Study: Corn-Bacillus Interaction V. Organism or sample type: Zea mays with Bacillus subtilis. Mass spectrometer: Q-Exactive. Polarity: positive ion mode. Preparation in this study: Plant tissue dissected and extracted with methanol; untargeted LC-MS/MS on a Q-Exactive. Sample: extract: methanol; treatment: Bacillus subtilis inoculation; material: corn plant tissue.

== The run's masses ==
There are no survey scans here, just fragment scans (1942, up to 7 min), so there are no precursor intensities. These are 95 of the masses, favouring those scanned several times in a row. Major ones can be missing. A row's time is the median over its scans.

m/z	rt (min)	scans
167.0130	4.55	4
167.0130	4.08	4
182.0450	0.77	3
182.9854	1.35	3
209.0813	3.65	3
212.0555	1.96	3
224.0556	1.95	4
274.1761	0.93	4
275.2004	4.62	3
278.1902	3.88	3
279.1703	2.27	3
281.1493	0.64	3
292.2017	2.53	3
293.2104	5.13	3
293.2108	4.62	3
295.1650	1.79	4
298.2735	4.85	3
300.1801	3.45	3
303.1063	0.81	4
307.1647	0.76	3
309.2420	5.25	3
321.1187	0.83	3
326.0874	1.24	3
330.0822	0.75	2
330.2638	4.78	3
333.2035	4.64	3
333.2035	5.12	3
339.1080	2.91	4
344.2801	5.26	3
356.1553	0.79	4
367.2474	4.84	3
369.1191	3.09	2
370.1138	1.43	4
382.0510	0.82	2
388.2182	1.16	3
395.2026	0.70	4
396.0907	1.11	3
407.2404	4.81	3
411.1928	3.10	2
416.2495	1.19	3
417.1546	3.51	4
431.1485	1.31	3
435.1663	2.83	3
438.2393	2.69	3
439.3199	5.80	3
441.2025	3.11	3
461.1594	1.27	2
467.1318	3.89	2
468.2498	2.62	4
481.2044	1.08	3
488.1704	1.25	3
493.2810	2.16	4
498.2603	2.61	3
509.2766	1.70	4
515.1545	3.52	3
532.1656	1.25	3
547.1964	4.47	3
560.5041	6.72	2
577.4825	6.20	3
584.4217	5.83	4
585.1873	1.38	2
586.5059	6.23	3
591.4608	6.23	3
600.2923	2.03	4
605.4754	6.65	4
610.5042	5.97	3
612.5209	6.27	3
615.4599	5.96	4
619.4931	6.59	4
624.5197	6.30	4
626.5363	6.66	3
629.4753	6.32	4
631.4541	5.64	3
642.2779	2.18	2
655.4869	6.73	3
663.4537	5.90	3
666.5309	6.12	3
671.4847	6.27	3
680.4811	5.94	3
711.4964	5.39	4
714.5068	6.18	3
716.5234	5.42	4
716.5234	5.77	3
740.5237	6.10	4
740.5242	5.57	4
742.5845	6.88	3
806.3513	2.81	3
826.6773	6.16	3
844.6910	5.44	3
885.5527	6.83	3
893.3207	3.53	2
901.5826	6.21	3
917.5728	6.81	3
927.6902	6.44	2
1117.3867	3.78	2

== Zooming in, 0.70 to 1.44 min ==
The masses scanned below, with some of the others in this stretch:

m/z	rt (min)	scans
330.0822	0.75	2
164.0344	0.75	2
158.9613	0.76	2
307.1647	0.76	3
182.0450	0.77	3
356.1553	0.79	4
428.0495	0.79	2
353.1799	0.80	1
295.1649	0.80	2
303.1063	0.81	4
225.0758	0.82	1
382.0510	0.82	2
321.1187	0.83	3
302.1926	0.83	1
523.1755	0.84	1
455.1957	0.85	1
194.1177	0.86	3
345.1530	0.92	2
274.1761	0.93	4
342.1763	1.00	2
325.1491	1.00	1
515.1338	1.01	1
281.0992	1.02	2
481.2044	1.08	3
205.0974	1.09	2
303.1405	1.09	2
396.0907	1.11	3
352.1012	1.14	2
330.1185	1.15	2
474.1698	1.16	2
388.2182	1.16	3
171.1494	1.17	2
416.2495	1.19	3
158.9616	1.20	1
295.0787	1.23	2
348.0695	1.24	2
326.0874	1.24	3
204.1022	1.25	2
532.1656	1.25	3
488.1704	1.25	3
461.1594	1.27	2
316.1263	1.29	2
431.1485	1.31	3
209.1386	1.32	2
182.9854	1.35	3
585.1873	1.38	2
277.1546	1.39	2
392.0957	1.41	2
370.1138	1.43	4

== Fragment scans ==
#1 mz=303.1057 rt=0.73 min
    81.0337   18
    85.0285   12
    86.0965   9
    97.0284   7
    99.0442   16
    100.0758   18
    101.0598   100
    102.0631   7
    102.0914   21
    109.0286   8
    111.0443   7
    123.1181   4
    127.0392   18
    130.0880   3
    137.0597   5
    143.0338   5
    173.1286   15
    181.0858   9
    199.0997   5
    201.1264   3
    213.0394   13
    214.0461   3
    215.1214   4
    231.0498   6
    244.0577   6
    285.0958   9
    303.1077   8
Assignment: Ion formula probably C13H19O8+. This ion alone may not settle the call. (p = 0.67).
Peak assignments:
- m/z 81.0337 C5H5O+
- m/z 85.0285 C4H5O2+
- m/z 97.0284 C5H5O2+
- m/z 99.0442 C5H7O2+
- m/z 101.0598 C5H9O2+
- m/z 109.0286 C6H5O2+
- m/z 111.0443 C6H7O2+
- m/z 127.0392 C6H7O3+
- m/z 137.0597 C8H9O2+
- m/z 143.0338 C6H7O4+
- m/z 181.0858 C10H13O3+
- m/z 213.0394 C9H9O6+ (C4H10O2 lost)
- m/z 231.0498 C9H11O7+ (C4H8O lost)
- m/z 285.0958 C13H17O7+ (H2O lost)
- m/z 303.1077 C13H19O8+ precursor

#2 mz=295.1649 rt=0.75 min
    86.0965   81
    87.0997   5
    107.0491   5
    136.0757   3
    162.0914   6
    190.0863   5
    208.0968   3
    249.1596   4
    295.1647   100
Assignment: Ion formula probably C15H23N2O4+. (p = 0.64). Likely class: Carboxylic acids and derivatives.
Peak assignments:
- m/z 86.0965 C5H12N+
- m/z 107.0491 C7H7O+
- m/z 162.0914 C10H12NO+
- m/z 190.0863 C11H12NO2+
- m/z 208.0968 C11H14NO3+ (C4H9NO lost)
- m/z 249.1596 C14H21N2O2+ (CH2O2 lost)
- m/z 295.1647 C15H23N2O4+ precursor
Possible structures for C15H22N2O4 [M+H]+ (probability):
- H-Leu-Tyr-OH, CC(C)CC(N)C(=O)NC(Cc1ccc(O)cc1)C(=O)O: 15%
- Ile-Tyr, CCC(C)C(N)C(=O)NC(Cc1ccc(O)cc1)C(=O)O: 5%
- not listed: 80%

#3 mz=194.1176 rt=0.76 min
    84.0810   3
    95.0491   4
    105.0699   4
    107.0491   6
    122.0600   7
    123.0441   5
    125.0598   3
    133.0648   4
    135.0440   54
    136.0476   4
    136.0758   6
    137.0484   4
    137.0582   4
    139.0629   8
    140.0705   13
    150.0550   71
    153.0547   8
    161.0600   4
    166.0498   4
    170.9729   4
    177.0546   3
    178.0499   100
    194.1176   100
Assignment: Composition C11H16NO2+; not identified further. (p = 0.98).
Peak assignments:
- m/z 95.0491 C6H7O+ (C5H9NO lost)
- m/z 107.0491 C7H7O+ (C4H9NO lost)
- m/z 122.0600 C7H8NO+ (C4H8O lost)
- m/z 123.0441 C7H7O2+ (C4H9N lost)
- m/z 135.0440 C8H7O2+ (C3H9N lost)
- m/z 136.0758 C8H10NO+ (C3H6O lost)
- m/z 140.0705 C7H10NO2+ (C4H6 lost)
- m/z 150.0550 C8H8NO2+ (C3H8 lost)
- m/z 194.1176 C11H16NO2+ precursor

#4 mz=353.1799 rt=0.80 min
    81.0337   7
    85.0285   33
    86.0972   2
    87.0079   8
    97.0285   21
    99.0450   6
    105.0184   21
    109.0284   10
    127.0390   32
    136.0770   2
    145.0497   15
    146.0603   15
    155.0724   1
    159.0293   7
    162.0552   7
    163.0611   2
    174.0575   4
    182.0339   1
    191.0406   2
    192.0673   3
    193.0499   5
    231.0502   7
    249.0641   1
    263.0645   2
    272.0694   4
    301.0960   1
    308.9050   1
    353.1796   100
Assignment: Likely formula C14H26N4O5 ([M+Na]+, ion C14H26N4NaO5+). This ion alone may not settle the call. (p = 0.77).
Peak assignments:
- m/z 81.0337 C5H5O+
- m/z 85.0285 C4H5O2+
- m/z 86.0972 C5H12N+
- m/z 87.0079 C3H3O3+
- m/z 97.0285 C5H5O2+
- m/z 99.0450 C5H7O2+
- m/z 105.0184 C3H5O4+
- m/z 109.0284 C6H5O2+
- m/z 127.0390 C6H7O3+
- m/z 145.0497 C6H9O4+
- m/z 146.0603 C9H8NO+
- m/z 162.0552 C9H8NO2+
- m/z 191.0406 C4H7N4O5+
- m/z 192.0673 C13H8N2+•
- m/z 353.1796 C14H26N4NaO5+ precursor

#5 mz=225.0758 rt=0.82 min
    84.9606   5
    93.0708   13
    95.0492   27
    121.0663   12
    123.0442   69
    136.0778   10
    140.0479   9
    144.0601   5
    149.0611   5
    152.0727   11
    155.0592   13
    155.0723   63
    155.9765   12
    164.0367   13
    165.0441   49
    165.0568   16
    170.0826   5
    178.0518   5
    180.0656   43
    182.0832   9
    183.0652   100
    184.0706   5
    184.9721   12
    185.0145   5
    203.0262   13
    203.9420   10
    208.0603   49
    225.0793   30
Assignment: Mass differences fit C2H2O to 183.0652. Low-mass fragments fit 93.0708 C7H9+.

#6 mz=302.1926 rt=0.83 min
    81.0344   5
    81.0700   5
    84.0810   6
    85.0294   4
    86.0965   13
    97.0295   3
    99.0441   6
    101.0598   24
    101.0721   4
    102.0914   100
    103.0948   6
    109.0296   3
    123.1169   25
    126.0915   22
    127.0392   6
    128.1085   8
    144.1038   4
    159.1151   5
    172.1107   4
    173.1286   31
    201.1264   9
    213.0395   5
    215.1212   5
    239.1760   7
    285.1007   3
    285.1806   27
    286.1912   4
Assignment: Low-mass fragments fit 123.1169 C9H15+, 86.0965 C5H12N+, 84.0810 C5H10N+, 81.0700 C6H9+.

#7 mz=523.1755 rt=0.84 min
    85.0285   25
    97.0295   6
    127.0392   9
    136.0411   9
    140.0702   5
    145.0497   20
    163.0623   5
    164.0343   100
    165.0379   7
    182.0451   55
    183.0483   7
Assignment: Likely DIBOA + O-Hex-Hex, O=C1C(OC2OC(CO)C(OC3OC(CO)C(O)C(O)C3O)C(O)C2O)Oc2ccccc2N1O or a close isomer (C20H27NO14, [M+NH4]+). (p = 0.90). Likely class: Benzoxazines.
Peak assignments:
- m/z 85.0285 C4H5O2+
- m/z 127.0392 C6H7O3+
- m/z 140.0702 C7H10NO2+
- m/z 145.0497 C6H9O4+
- m/z 164.0343 C8H6NO3+
- m/z 182.0451 C8H8NO4+
Possible structures for C20H27NO14 [M+NH4]+ (probability):
- DIBOA + O-Hex-Hex, O=C1C(OC2OC(CO)C(OC3OC(CO)C(O)C(O)C3O)C(O)C2O)Oc2ccccc2N1O: 37%
- O=C1C(OC2OC(COC3OC(CO)C(O)C(O)C3O)C(O)C(O)C2O)Oc2ccccc2N1O (in silico): 3%
- not listed: 60%

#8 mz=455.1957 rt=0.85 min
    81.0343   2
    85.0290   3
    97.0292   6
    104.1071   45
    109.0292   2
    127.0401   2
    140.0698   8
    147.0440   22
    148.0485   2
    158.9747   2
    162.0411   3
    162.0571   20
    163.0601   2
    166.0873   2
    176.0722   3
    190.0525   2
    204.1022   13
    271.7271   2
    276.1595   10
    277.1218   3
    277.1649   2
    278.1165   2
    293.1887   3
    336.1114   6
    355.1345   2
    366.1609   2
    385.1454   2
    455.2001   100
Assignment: Low-mass fragments fit 104.1071 C5H14NO+, 97.0292 C5H5O2+, 85.0290 C4H5O2+. Possible markers: 104.1071 (choline).

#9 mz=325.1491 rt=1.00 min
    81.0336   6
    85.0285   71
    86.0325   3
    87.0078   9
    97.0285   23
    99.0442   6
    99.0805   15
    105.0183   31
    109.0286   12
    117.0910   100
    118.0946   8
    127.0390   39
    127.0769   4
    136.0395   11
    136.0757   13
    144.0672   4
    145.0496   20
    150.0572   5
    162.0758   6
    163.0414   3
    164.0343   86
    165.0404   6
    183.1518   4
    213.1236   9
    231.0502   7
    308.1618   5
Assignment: Likely formula C13H24O9 ([M+H]+, ion C13H25O9+). This ion alone may not settle the call. (p = 0.90).
Peak assignments:
- m/z 81.0336 C5H5O+
- m/z 85.0285 C4H5O2+
- m/z 87.0078 C3H3O3+
- m/z 97.0285 C5H5O2+
- m/z 99.0442 C5H7O2+
- m/z 99.0805 C6H11O+
- m/z 105.0183 C3H5O4+
- m/z 109.0286 C6H5O2+
- m/z 117.0910 C6H13O2+
- m/z 127.0390 C6H7O3+
- m/z 145.0496 C6H9O4+

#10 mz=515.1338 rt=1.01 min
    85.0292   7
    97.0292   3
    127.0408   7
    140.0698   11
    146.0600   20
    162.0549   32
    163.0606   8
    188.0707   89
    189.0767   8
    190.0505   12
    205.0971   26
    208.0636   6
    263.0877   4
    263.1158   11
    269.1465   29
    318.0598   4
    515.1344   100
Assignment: Low-mass fragments fit 85.0292 C4H5O2+. Ranked ion formulas (unconfirmed): C21H27N2O11S+ 0.32.

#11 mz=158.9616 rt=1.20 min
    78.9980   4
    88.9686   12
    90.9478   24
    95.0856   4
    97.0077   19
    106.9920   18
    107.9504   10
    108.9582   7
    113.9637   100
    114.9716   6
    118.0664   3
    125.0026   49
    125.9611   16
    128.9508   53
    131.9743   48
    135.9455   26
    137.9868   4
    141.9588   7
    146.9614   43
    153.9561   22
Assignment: Likely salt cluster ion. (p = 0.80)

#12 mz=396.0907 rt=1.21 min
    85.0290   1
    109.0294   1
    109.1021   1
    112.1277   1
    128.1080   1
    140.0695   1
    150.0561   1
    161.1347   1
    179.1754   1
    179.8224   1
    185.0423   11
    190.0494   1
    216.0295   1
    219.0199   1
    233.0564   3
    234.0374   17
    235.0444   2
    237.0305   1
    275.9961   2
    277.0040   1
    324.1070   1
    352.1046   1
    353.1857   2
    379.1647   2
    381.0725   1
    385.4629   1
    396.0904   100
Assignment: Ion formula probably C15H19NNaO10+. (p = 0.78).
Peak assignments:
- m/z 85.0290 C4H5O2+
- m/z 128.1080 C7H14NO+
- m/z 185.0423 C6H10NaO5+
- m/z 190.0494 C10H8NO3+
- m/z 216.0295 C11H6NO4+
- m/z 234.0374 C9H9NNaO5+
- m/z 235.0444 C8H11O8+
- m/z 275.9961 C6H7NNaO10+
- m/z 396.0904 C15H19NNaO10+ precursor
Possible structures for C15H19NO10 [M+Na]+ (probability):
- DIMBOA + O-Hex, COc1ccc2c(c1)OC(OC1OC(CO)C(O)C(O)C1O)C(=O)N2O: 28%
- not listed: 72%

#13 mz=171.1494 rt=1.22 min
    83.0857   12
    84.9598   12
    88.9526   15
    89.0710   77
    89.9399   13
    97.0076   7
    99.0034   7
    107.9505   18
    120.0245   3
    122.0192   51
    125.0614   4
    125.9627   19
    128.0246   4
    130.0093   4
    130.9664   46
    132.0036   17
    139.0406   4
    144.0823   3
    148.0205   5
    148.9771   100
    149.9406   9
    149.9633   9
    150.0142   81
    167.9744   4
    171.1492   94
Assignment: Ion formula probably C9H19N2O+. A better scan would help confirm this. Some main peaks are unassigned, so the spectrum may be mixed.

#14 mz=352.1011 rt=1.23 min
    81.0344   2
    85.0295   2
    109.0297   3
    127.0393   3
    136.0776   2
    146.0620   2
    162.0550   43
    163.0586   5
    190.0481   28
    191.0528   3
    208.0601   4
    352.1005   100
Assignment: Ion formula probably C16H18NO8+. This ion alone may not settle the call. (p = 0.70).
Peak assignments:
- m/z 81.0344 C5H5O+
- m/z 127.0393 C6H7O3+
- m/z 162.0550 C9H8NO2+
- m/z 208.0601 C10H10NO4+
- m/z 352.1005 C16H18NO8+ precursor

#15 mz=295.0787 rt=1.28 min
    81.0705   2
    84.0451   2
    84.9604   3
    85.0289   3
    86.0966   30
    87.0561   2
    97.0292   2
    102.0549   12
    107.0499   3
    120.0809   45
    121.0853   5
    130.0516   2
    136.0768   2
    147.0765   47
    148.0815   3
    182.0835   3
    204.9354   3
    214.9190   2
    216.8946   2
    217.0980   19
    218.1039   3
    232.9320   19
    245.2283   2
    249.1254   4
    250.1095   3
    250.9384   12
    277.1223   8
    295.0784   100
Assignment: Low-mass fragments fit 147.0765 C5H11N2O3+, 120.0809 C8H10N+, 107.0499 C7H7O+, 102.0549 C4H8NO2+, 87.0561 C3H7N2O+, 86.0966 C5H12N+, 85.0289 C4H5O2+, 81.0705 C6H9+. Possible markers: 120.0809 (phenylalanine immonium), 86.0966 (leucine or isoleucine immonium).

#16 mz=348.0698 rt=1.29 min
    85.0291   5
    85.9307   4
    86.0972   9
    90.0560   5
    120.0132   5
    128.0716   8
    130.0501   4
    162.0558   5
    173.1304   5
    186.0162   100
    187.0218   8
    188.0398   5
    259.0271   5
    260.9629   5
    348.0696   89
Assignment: Likely formula C14H15NO8 ([M+Na]+, ion C14H15NNaO8+). This ion alone may not settle the call. (p = 0.86).
Peak assignments:
- m/z 85.0291 C4H5O2+
- m/z 90.0560 C3H8NO2+
- m/z 128.0716 C6H10NO2+
- m/z 130.0501 C5H8NO3+
- m/z 162.0558 C9H8NO2+
- m/z 186.0162 C8H5NNaO3+
- m/z 188.0398 C3H10NO8+
- m/z 348.0696 C14H15NNaO8+ precursor

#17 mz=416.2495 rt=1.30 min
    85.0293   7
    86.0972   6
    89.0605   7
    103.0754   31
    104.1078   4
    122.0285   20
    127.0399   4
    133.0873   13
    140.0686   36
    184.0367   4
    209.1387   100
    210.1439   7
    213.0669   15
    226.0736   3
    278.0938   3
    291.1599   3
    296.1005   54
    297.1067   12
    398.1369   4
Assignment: Low-mass fragments fit 89.0605 C4H9O2+, 86.0972 C5H12N+, 85.0293 C4H5O2+.

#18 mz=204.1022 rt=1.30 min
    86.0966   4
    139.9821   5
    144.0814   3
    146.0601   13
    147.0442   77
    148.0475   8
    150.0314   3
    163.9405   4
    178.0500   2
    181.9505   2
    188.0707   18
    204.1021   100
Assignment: Likely formula C12H13NO2 ([M+H]+, ion C12H14NO2+). (p = 0.79).
Peak assignments:
- m/z 146.0601 C9H8NO+ (C3H6O lost)
- m/z 147.0442 C9H7O2+ (C3H7N lost)
- m/z 188.0707 C11H10NO2+ (CH4 lost)
- m/z 204.1021 C12H14NO2+ precursor
Possible structures (probability):
- N-cyclopropyl-3-(4-hydroxyphenyl)prop-2-enamide, O=C(C=Cc1ccc(O)cc1)NC1CC1 as [M+H]+: 46%
- 3-(4-hydroxyphenyl)-N-prop-2-enylprop-2-enamide, C=CCNC(=O)C=Cc1ccc(O)cc1 as [M+H]+: 4%
- 3-(4-hydroxyphenyl)-N-[(2R)-2-hydroxypropyl]prop-2-enamide, CC(O)CNC(=O)C=Cc1ccc(O)cc1 as [M+H-H2O]+: 4%
- not listed: 46%

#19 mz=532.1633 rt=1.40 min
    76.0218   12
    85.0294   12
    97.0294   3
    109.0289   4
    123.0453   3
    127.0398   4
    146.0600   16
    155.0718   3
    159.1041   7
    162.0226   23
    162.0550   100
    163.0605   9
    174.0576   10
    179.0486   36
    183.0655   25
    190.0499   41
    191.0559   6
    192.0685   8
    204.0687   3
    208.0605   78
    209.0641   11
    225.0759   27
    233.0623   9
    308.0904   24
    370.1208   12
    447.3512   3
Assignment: Likely formula C22H29NO14 ([M+H]+, ion C22H30NO14+). (p = 0.78).
Peak assignments:
- m/z 85.0294 C4H5O2+
- m/z 109.0289 C6H5O2+
- m/z 127.0398 C6H7O3+
- m/z 146.0600 C9H8NO+
- m/z 162.0550 C9H8NO2+
- m/z 179.0486 C13H7O+
- m/z 183.0655 C9H11O4+
- m/z 190.0499 C10H8NO3+
- m/z 208.0605 C10H10NO4+
- m/z 225.0759 C11H13O5+
- m/z 308.0904 C15H16O7+•

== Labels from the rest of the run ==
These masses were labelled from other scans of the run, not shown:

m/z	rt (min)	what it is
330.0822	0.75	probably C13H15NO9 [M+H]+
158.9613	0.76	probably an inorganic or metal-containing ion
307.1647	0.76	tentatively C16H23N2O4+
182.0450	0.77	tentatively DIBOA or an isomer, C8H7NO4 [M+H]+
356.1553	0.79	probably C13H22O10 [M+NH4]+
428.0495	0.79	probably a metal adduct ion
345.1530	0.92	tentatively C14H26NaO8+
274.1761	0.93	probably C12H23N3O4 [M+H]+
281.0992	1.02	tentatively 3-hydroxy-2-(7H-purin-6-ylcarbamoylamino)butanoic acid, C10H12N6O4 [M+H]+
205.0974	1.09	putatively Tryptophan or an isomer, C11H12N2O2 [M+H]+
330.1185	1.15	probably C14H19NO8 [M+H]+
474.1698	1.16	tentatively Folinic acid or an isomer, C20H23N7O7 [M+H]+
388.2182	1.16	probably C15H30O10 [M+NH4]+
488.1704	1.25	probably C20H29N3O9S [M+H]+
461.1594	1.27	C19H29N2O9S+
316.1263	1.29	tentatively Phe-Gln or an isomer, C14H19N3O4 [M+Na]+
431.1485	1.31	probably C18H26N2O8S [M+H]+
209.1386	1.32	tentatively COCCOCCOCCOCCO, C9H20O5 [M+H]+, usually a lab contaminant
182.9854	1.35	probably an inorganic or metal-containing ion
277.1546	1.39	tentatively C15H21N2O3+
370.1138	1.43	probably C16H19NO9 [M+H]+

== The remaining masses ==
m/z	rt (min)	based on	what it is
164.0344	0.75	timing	probably [M+H-H2O]+ of the molecule that gives 182.0450 (tentatively DIBOA or an isomer)
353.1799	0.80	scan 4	probably C14H26N4O5 [M+Na]+
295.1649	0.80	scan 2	tentatively C15H23N2O4+
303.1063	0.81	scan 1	tentatively C13H19O8+
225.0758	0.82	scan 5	not assigned
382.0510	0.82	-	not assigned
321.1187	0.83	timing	probably [M+H-H2O]+ of the molecule that gives 356.1553 (C13H22O10)
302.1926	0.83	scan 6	not assigned
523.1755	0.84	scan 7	likely DIBOA + O-Hex-Hex or an isomer, C20H27NO14 [M+NH4]+
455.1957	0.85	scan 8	not assigned
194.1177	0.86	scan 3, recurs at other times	C11H16NO2+ (perhaps background, or a peak's tail)
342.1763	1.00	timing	probably [M+NH4]+ of the molecule that gives 325.1491 (C13H24O9)
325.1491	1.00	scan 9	probably C13H24O9 [M+H]+
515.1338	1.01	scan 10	not assigned
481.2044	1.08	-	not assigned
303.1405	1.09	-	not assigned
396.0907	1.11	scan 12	tentatively C15H19NNaO10+
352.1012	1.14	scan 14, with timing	tentatively C16H18NO8+, though it may just be [M+Na]+ of the molecule that gives 330.1185 (C14H19NO8)
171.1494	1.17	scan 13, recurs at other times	tentatively C9H19N2O+ (the spectrum may be mixed) (perhaps background, or a peak's tail)
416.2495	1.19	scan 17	not assigned
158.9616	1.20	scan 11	probably a salt cluster ion
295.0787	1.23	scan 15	not assigned
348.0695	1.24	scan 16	probably C14H15NO8 [M+Na]+
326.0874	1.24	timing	probably [M+H]+ of the molecule that gives 348.0695 (C14H15NO8)
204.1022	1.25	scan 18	probably C12H13NO2 [M+H]+
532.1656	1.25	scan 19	probably C22H29NO14 [M+H]+
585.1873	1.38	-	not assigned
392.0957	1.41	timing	probably [M+Na]+ of the molecule that gives 370.1138 (C16H19NO9)

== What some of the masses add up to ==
- At 0.77 min, 2 masses probably come from one molecule, tentatively DIBOA or an isomer (C8H7NO4): 182.0450 [M+H]+ and 164.0344 [M+H-H2O]+.
- At 0.79 min, 2 masses probably come from one molecule, C13H22O10: 356.1553 [M+NH4]+ and 321.1187 [M+H-H2O]+.
- At 1.00 min, 2 masses probably come from one molecule, C13H24O9: 325.1491 [M+H]+ and 342.1763 [M+NH4]+.
- At 1.24 min, 2 masses probably come from one molecule, C14H15NO8: 348.0695 [M+Na]+ and 326.0874 [M+H]+.
- At 1.43 min, 2 masses probably come from one molecule, C16H19NO9: 370.1138 [M+H]+ and 392.0957 [M+Na]+.